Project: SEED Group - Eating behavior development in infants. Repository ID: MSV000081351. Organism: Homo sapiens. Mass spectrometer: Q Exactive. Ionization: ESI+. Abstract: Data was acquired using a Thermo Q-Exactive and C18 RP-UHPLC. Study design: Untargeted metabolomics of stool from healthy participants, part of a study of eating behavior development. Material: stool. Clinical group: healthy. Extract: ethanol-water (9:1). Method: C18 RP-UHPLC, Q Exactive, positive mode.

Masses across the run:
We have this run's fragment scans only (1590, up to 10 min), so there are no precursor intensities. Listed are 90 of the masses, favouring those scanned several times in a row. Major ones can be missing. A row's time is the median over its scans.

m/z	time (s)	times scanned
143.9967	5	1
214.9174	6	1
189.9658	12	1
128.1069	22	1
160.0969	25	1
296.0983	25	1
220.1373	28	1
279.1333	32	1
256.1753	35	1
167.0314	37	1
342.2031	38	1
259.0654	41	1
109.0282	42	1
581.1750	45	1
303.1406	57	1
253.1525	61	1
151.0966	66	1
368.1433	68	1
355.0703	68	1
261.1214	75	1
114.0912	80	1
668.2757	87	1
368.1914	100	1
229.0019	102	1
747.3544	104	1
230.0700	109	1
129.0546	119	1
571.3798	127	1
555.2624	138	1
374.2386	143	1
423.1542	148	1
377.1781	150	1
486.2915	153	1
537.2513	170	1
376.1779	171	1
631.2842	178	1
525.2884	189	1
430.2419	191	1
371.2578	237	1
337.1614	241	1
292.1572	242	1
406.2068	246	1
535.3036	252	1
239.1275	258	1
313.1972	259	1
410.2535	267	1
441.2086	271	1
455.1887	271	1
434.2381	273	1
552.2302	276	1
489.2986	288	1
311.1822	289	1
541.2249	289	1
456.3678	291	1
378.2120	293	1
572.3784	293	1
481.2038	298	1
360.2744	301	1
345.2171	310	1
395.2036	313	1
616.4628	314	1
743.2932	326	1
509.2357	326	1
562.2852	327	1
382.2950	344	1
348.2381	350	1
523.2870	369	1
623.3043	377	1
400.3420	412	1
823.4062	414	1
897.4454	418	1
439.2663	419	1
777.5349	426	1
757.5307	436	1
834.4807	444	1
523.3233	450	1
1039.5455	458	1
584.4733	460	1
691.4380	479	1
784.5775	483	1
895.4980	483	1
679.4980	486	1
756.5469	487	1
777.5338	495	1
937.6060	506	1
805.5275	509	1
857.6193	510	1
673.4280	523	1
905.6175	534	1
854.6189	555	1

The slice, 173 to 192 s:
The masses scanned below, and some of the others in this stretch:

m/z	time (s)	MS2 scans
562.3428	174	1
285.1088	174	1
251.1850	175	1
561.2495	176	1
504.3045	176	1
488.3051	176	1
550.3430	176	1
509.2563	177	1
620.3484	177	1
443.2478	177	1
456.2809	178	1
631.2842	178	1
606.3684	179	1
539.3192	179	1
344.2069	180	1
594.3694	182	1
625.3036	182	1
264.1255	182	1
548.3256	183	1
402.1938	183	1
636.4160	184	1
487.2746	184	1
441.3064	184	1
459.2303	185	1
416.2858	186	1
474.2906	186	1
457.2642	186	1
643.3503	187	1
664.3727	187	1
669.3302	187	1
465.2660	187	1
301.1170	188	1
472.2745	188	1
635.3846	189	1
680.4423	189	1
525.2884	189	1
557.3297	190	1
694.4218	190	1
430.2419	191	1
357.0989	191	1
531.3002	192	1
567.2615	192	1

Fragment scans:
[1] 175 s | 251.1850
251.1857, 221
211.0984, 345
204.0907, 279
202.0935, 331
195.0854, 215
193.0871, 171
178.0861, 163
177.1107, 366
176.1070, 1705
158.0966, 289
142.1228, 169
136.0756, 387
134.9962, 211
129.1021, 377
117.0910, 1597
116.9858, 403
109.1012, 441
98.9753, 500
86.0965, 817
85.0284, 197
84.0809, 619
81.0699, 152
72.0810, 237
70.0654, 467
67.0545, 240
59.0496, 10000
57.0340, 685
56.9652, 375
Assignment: Likely formula C12H26O5 ([M+H]+, ion C12H27O5+). (p = 0.94). Likely class: Organooxygen compounds.
Candidates for C12H26O5 [M+H]+, with the chance of each:
  Tetrapropylene glycol, CC(O)COC(C)COC(C)COC(C)CO 48%
  CC(O)COCC(C)OC(C)COCC(C)O 6%
  3-[3-[3-(3-hydroxypropoxy)propoxy]propoxy]propan-1-ol, OCCCOCCCOCCCOCCCO 5%
  CC(O)COC(C)COCC(C)OCC(C)O 3%
  not listed 38%
Peak assignments:
  251.1857 = precursor
  117.0910 = C6H13O2+
  109.1012 = C8H13+
  59.0496 = C3H7O+
  57.0340 = C3H5O+

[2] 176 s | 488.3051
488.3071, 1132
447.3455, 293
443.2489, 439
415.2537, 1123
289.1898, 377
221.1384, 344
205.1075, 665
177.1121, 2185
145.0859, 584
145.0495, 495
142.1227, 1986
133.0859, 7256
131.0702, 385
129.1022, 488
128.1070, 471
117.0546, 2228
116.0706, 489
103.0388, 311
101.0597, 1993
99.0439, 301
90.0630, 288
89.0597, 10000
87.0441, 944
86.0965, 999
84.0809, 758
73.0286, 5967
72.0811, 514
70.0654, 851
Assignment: The ion is C21H46NO11+. (p = 0.96).
Candidates, with the chance of each:
  CCOC(=O)CCOCCOCCOCCOCCOCCOCCOCCOCCO as [M+NH4]+ 27%
  OCCOCCOCCOCCOCCOCCOCCOCCOCCOCC1CO1 as [M+NH4]+ 7%
  NCOCCOCCOCCOCCOCCOCCOCCOCCOCCOCCO as [M+H]+ 3%
  O=CCCOCCOCCOCCOCCOCCOCCOCCOCCOCCO as [M+NH4]+ (in silico) 3%
  not listed 60%
Peak assignments:
  488.3071 = precursor
  443.2489 = C19H39O11+
  415.2537 = C18H39O10+
  205.1075 = C9H17O5+
  177.1121 = C8H17O4+
  145.0859 = C7H13O3+
  145.0495 = C6H9O4+
  117.0546 = C5H9O3+
  101.0597 = C5H9O2+
  89.0597 = C4H9O2+
  87.0441 = C4H7O2+
  73.0286 = C3H5O2+

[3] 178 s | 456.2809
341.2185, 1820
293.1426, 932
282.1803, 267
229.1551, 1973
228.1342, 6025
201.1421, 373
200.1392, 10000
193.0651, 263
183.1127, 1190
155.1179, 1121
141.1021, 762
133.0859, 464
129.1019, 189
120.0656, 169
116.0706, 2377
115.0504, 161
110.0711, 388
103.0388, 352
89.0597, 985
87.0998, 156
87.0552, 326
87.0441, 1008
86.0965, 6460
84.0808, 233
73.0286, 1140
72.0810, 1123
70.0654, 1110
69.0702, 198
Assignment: Likely formula C21H37N5O6 ([M+H]+, ion C21H38N5O6+). (p = 0.98).
Peak assignments:
  341.2185 = C16H29N4O4+
  229.1551 = C11H21N2O3+
  228.1342 = C10H18N3O3+
  200.1392 = C9H18N3O2+
  183.1127 = C9H15N2O2+
  155.1179 = C8H15N2O+
  141.1021 = C7H13N2O+
  116.0706 = C5H10NO2+
  87.0441 = C4H7O2+
  86.0965 = C5H12N+
  73.0286 = C3H5O2+
  72.0810 = C4H10N+
  70.0654 = C4H8N+

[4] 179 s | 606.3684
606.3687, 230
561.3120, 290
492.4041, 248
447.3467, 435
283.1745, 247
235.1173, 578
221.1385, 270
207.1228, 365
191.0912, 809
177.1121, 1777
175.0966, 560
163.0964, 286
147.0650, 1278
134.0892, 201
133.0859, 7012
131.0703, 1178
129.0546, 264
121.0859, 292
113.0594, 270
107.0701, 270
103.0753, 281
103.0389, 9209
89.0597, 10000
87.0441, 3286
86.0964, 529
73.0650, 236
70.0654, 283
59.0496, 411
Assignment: Likely formula C26H52O14 ([M+NH4]+, ion C26H56NO14+). (p = 0.99).
Candidates for C26H52O14 [M+NH4]+, with the chance of each:
  CCOC(=O)COCCOCCOCCOCCOCCOCCOCCOCCOCCOCCOCCO (in silico) 11%
  COC(=O)CCOCCOCCOCCOCCOCCOCCOCCOCCOCCOCCOCCO 6%
  not listed 83%
Peak assignments:
  606.3687 = precursor
  235.1173 = C10H19O6+
  191.0912 = C8H15O5+
  177.1121 = C8H17O4+
  175.0966 = C8H15O4+
  147.0650 = C6H11O4+
  131.0703 = C6H11O3+
  103.0389 = C4H7O3+
  89.0597 = C4H9O2+
  87.0441 = C4H7O2+
  59.0496 = C3H7O+

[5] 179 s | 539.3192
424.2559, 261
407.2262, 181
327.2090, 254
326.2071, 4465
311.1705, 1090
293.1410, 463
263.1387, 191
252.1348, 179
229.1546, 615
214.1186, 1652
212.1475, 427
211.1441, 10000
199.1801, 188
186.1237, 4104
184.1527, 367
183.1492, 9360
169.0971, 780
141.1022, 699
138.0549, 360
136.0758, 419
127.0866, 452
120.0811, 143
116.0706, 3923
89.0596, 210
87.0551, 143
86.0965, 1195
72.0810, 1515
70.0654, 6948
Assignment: Likely formula C25H42N6O7 ([M+H]+, ion C25H43N6O7+). (p = 1.00). Likely class: Polypeptides.
Candidates for C25H42N6O7 [M+H]+, with the chance of each:
  CCC(C)C(NC(=O)C1CCCN1C(=O)C(NC(=O)C(N)CC(N)=O)C(C)C)C(=O)N1CCCC1C(=O)O (in silico) 8%
  CC(C)CC(NC(=O)C1CCCN1C(=O)C(NC(=O)C(N)CC(N)=O)C(C)C)C(=O)N1CCCC1C(=O)O (in silico) 5%
  not listed 87%
Peak assignments:
  326.2071 = C16H28N3O4+
  311.1705 = C14H23N4O4+
  229.1546 = C11H21N2O3+
  214.1186 = C9H16N3O3+
  211.1441 = C11H19N2O2+
  186.1237 = C8H16N3O2+
  183.1492 = C10H19N2O+
  169.0971 = C8H13N2O2+
  141.1022 = C7H13N2O+
  136.0758 = C8H10NO+
  127.0866 = C6H11N2O+
  116.0706 = C5H10NO2+
  86.0965 = C5H12N+
  72.0810 = C4H10N+
  70.0654 = C4H8N+

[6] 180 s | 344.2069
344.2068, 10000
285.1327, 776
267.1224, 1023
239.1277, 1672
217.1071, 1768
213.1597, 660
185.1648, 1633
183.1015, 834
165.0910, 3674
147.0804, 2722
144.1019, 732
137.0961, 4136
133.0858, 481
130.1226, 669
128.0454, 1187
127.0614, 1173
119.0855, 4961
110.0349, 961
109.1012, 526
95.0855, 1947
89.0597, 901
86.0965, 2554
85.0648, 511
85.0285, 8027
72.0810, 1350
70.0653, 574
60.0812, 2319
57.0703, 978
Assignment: CAR 10:2;O2, C17H29NO6, [M+H]+; acylcarnitine by its class-specific fragments.
Peak assignments:
  344.2068 = precursor
  285.1327 = C14H21O6+
  267.1224 = C14H19O5+
  239.1277 = C13H19O4+
  217.1071 = C10H17O5+
  183.1015 = C10H15O3+
  165.0910 = C10H13O2+
  147.0804 = C10H11O+
  144.1019 = C7H14NO2+
  137.0961 = C9H13O+
  130.1226 = C7H16NO+
  119.0855 = C9H11+
  109.1012 = C8H13+
  95.0855 = C7H11+
  89.0597 = C4H9O2+
  86.0965 = C5H12N+
  85.0648 = C5H9O+
  85.0285 = C4H5O2+
  72.0810 = C4H10N+
  70.0653 = C4H8N+
  60.0812 = C3H10N+
  57.0703 = C4H9+

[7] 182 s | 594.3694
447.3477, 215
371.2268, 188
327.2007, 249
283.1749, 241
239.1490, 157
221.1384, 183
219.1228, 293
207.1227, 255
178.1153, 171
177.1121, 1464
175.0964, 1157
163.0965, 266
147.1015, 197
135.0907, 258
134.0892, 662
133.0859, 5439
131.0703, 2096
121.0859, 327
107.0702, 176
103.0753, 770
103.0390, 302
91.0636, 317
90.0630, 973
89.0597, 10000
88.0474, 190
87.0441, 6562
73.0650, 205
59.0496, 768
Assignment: Likely formula C25H52O14 ([M+NH4]+, ion C25H56NO14+). (p = 0.81).
Peak assignments:
  177.1121 = C8H17O4+
  175.0964 = C8H15O4+
  131.0703 = C6H11O3+
  103.0753 = C5H11O2+
  89.0597 = C4H9O2+
  87.0441 = C4H7O2+
  59.0496 = C3H7O+

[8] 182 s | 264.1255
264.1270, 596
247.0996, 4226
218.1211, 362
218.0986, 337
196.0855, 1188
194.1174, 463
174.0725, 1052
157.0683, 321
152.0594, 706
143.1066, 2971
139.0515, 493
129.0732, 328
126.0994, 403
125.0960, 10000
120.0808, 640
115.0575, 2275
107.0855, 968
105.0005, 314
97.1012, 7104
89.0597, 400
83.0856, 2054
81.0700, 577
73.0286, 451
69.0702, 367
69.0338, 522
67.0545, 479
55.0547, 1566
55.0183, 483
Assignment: The ion is C11H22NO4S+. (p = 1.00). Likely class: Carboxylic acids and derivatives.
Peak assignments:
  264.1270 = precursor
  247.0996 = C11H19O4S+
  194.1174 = C11H16NO2+
  143.1066 = C8H15O2+
  125.0960 = C8H13O+
  120.0808 = C8H10N+
  115.0575 = C6H11S+
  107.0855 = C8H11+
  97.1012 = C7H13+
  89.0597 = C4H9O2+
  83.0856 = C6H11+
  81.0700 = C6H9+
  73.0286 = C3H5O2+
  69.0338 = C4H5O+
  67.0545 = C5H7+
  55.0547 = C4H7+
  55.0183 = C3H3O+

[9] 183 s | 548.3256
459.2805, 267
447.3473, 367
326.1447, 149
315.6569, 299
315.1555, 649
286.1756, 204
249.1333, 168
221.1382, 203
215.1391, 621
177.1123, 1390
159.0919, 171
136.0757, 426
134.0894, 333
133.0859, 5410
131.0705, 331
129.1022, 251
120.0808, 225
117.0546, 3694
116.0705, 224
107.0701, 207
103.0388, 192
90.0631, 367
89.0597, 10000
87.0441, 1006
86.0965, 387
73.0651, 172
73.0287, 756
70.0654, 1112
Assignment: Likely formula C23H46O13 ([M+NH4]+, ion C23H50NO13+). (p = 0.94). Likely class: Carboxylic acids and derivatives.
Candidates for C23H46O13 [M+NH4]+, with the chance of each:
  O=C(O)CCOCCOCCOCCOCCOCCOCCOCCOCCOCCOCCO 20%
  COC(=O)COCCOCCOCCOCCOCCOCCOCCOCCOCCOCCO 12%
  O=COCCOCCOCCOCCOCCOCCOCCOCCOCCOCCOCCO (in silico) 11%
  not listed 57%
Peak assignments:
  177.1123 = C8H17O4+
  117.0546 = C5H9O3+
  89.0597 = C4H9O2+
  87.0441 = C4H7O2+
  73.0287 = C3H5O2+

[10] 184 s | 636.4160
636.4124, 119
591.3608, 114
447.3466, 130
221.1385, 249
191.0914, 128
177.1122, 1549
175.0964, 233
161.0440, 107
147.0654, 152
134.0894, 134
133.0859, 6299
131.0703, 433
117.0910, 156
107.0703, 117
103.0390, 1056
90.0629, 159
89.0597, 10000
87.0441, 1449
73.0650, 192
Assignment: Likely formula C28H58O14 ([M+NH4]+, ion C28H62NO14+). (p = 0.94). Likely class: Organooxygen compounds.
Candidates for C28H58O14 [M+NH4]+, with the chance of each:
  CCOCCOCCOCCOCCOCCOCCOCCOCCOCCOCCOCCOCCOCCO 19%
  OCCOCCOCCOCCOCCOCCOCCCCOCCOCCOCCOCCOCCOCCO (in silico) 13%
  not listed 68%
Peak assignments:
  636.4124 = precursor
  177.1122 = C8H17O4+
  131.0703 = C6H11O3+
  103.0390 = C4H7O3+
  89.0597 = C4H9O2+
  87.0441 = C4H7O2+

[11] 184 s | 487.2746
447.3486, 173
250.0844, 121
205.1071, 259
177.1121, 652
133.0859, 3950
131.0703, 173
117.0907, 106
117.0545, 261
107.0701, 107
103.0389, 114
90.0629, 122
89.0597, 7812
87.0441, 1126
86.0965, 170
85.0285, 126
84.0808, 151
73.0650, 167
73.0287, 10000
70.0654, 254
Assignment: Best ion formula, uncertain: C21H43O12+. (p = 0.54).
Candidates for C21H42O12 [M+H]+, with the chance of each:
  O=COCCOCCOCCOCCOCCOCCOCCOCCOCCOCCO (in silico) 14%
  not listed 86%
Peak assignments:
  177.1121 = C8H17O4+
  89.0597 = C4H9O2+
  87.0441 = C4H7O2+
  73.0287 = C3H5O2+

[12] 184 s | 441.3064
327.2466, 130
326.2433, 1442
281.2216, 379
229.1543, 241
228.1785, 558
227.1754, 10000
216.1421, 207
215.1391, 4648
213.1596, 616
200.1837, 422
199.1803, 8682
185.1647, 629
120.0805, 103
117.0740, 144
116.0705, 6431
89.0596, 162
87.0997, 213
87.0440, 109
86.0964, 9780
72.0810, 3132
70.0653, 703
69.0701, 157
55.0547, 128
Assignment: Likely formula C22H40N4O5 ([M+H]+, ion C22H41N4O5+). (p = 1.00).
Peak assignments:
  326.2433 = C17H32N3O3+
  227.1754 = C12H23N2O2+
  215.1391 = C10H19N2O3+
  213.1596 = C11H21N2O2+
  199.1803 = C11H23N2O+
  185.1647 = C10H21N2O+
  116.0705 = C5H10NO2+
  86.0964 = C5H12N+
  72.0810 = C4H10N+
  70.0653 = C4H8N+

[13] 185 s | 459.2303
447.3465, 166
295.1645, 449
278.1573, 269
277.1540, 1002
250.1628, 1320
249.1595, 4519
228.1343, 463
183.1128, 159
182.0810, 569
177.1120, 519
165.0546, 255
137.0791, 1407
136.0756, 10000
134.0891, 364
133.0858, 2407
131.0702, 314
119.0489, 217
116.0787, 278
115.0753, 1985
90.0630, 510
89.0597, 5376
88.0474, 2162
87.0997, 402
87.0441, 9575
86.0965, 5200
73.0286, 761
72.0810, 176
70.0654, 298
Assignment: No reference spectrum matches. Formula: undetermined. Small ions: 136.0756 C8H10NO+, 115.0753 C6H11O2+, 89.0597 C4H9O2+, 87.0441 C4H7O2+, 86.0965 C5H12N+, 73.0286 C3H5O2+. Possible markers: 136.0756 (tyrosine immonium), 89.0597 (polyethylene glycol unit), 86.0965 (leucine or isoleucine immonium).

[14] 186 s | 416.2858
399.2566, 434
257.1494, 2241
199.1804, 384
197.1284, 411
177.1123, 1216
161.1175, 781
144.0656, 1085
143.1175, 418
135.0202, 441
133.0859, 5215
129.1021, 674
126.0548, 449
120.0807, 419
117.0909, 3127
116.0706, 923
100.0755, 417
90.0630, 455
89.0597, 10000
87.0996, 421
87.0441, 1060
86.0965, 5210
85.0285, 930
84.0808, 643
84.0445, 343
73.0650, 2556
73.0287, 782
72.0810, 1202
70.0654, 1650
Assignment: The ion is C18H42NO9+. (p = 1.00). Likely class: Organooxygen compounds.
Peak assignments:
  177.1123 = C8H17O4+
  161.1175 = C8H17O3+
  117.0909 = C6H13O2+
  89.0597 = C4H9O2+
  87.0441 = C4H7O2+
  85.0285 = C4H5O2+
  73.0650 = C4H9O+
  73.0287 = C3H5O2+

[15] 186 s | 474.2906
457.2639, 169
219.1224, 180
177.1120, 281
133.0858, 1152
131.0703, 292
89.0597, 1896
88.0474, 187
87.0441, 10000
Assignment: Likely formula C20H40O11 ([M+NH4]+, ion C20H44NO11+). (p = 1.00). Likely class: Organooxygen compounds.
Candidates for C20H40O11 [M+NH4]+, with the chance of each:
  CC(=O)OCCOCCOCCOCCOCCOCCOCCOCCOCCO (in silico) 23%
  not listed 77%
Peak assignments:
  89.0597 = C4H9O2+
  87.0441 = C4H7O2+

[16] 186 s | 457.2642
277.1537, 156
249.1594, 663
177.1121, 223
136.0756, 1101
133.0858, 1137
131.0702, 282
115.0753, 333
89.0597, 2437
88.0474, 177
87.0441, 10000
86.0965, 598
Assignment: Elutes with scan 15, and together they fit one molecule, C20H40O11, as [M+NH4]+ there and [M+H]+ here. The ion is then C20H41O11+.
Peak assignments:
  89.0597 = C4H9O2+
  87.0441 = C4H7O2+

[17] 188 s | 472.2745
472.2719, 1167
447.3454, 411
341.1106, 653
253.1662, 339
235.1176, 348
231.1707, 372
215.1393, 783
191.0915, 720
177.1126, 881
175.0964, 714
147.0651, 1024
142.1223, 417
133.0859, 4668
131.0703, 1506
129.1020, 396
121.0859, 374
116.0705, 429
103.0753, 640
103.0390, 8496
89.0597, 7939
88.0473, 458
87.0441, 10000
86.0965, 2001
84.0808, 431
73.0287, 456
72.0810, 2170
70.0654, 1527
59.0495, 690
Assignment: Best ion formula, uncertain: C20H42NO11+. (p = 0.76).
Peak assignments:
  472.2719 = precursor
  191.0915 = C8H15O5+
  177.1126 = C8H17O4+
  175.0964 = C8H15O4+
  147.0651 = C6H11O4+
  131.0703 = C6H11O3+
  103.0753 = C5H11O2+
  103.0390 = C4H7O3+
  89.0597 = C4H9O2+
  87.0441 = C4H7O2+
  73.0287 = C3H5O2+
  59.0495 = C3H7O+

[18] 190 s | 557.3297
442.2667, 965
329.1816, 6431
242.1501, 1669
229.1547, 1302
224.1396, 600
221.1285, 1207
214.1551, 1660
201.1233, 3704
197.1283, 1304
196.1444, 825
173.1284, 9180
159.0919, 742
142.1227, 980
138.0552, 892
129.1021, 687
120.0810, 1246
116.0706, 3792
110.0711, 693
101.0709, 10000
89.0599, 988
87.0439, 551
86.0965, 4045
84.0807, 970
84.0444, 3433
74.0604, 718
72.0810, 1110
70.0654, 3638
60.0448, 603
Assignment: Likely formula C25H44N6O8 ([M+H]+, ion C25H45N6O8+). (p = 0.85).
Peak assignments:
  442.2667 = C20H36N5O6+
  329.1816 = C14H25N4O5+
  242.1501 = C11H20N3O3+
  229.1547 = C11H21N2O3+
  224.1396 = C11H18N3O2+
  221.1285 = C12H17N2O2+
  214.1551 = C10H20N3O2+
  201.1233 = C9H17N2O3+
  197.1283 = C10H17N2O2+
  196.1444 = C10H18N3O+
  173.1284 = C8H17N2O2+
  159.0919 = C10H11N2+
  142.1227 = C8H16NO+
  138.0552 = C7H8NO2+
  129.1021 = C6H13N2O+
  120.0810 = C8H10N+
  116.0706 = C5H10NO2+
  110.0711 = C5H8N3+
  101.0709 = C4H9N2O+
  89.0599 = C4H9O2+
  87.0439 = C4H7O2+
  86.0965 = C5H12N+
  84.0807 = C5H10N+
  84.0444 = C4H6NO+
  74.0604 = C3H8NO+
  72.0810 = C4H10N+
  70.0654 = C4H8N+
  60.0448 = C2H6NO+

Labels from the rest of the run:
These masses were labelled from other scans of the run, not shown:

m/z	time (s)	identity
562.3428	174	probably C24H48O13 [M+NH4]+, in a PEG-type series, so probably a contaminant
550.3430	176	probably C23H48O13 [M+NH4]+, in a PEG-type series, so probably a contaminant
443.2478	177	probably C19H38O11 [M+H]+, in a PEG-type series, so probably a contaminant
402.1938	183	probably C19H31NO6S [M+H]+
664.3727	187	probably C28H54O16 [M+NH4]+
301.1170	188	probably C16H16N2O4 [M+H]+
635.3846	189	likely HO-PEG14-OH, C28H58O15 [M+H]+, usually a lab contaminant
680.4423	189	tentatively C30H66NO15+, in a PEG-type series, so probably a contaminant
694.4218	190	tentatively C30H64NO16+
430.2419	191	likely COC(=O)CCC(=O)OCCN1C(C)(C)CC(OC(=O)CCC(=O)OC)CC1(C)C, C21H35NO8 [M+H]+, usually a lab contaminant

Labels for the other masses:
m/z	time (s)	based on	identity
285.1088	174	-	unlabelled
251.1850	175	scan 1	probably C12H26O5 [M+H]+
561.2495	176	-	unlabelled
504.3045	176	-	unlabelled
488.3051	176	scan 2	C21H46NO11+
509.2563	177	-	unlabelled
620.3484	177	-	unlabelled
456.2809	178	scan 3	probably C21H37N5O6 [M+H]+
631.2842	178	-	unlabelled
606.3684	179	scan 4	probably C26H52O14 [M+NH4]+, in a PEG-type series, so probably a contaminant
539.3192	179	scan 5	probably C25H42N6O7 [M+H]+
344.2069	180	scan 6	CAR 10:2;O2, C17H29NO6 [M+H]+
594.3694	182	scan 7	probably C25H52O14 [M+NH4]+, in a PEG-type series, so probably a contaminant
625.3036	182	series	probably a PEG-type polymer or detergent, one of a series with steps of C2H4O
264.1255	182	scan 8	C11H22NO4S+
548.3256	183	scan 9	probably C23H46O13 [M+NH4]+
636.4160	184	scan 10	probably C28H58O14 [M+NH4]+, in a PEG-type series, so probably a contaminant
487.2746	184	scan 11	tentatively C21H43O12+, in a PEG-type series, so probably a contaminant
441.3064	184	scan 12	probably C22H40N4O5 [M+H]+
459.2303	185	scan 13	unlabelled
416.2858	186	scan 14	C18H42NO9+
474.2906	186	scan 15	probably C20H40O11 [M+NH4]+, in a PEG-type series, so probably a contaminant
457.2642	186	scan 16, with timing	probably [M+H]+ of the molecule that gives 474.2906 (C20H40O11), in a PEG-type series, so probably a contaminant
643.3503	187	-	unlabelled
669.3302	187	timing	probably [M+Na]+ of the molecule that gives 664.3727 (C28H54O16)
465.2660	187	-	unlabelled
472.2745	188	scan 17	tentatively C20H42NO11+
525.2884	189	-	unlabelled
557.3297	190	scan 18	probably C25H44N6O8 [M+H]+
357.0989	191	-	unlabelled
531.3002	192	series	probably a PEG-type polymer or detergent, one of a series with steps of C2H4O
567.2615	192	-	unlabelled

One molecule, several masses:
- At 186 s, 2 masses probably come from one molecule, C20H40O11, in a PEG-type series, so probably a contaminant: 474.2906 [M+NH4]+ and 457.2642 [M+H]+.
- At 187 s, 2 masses probably come from one molecule, C28H54O16: 664.3727 [M+NH4]+ and 669.3302 [M+Na]+.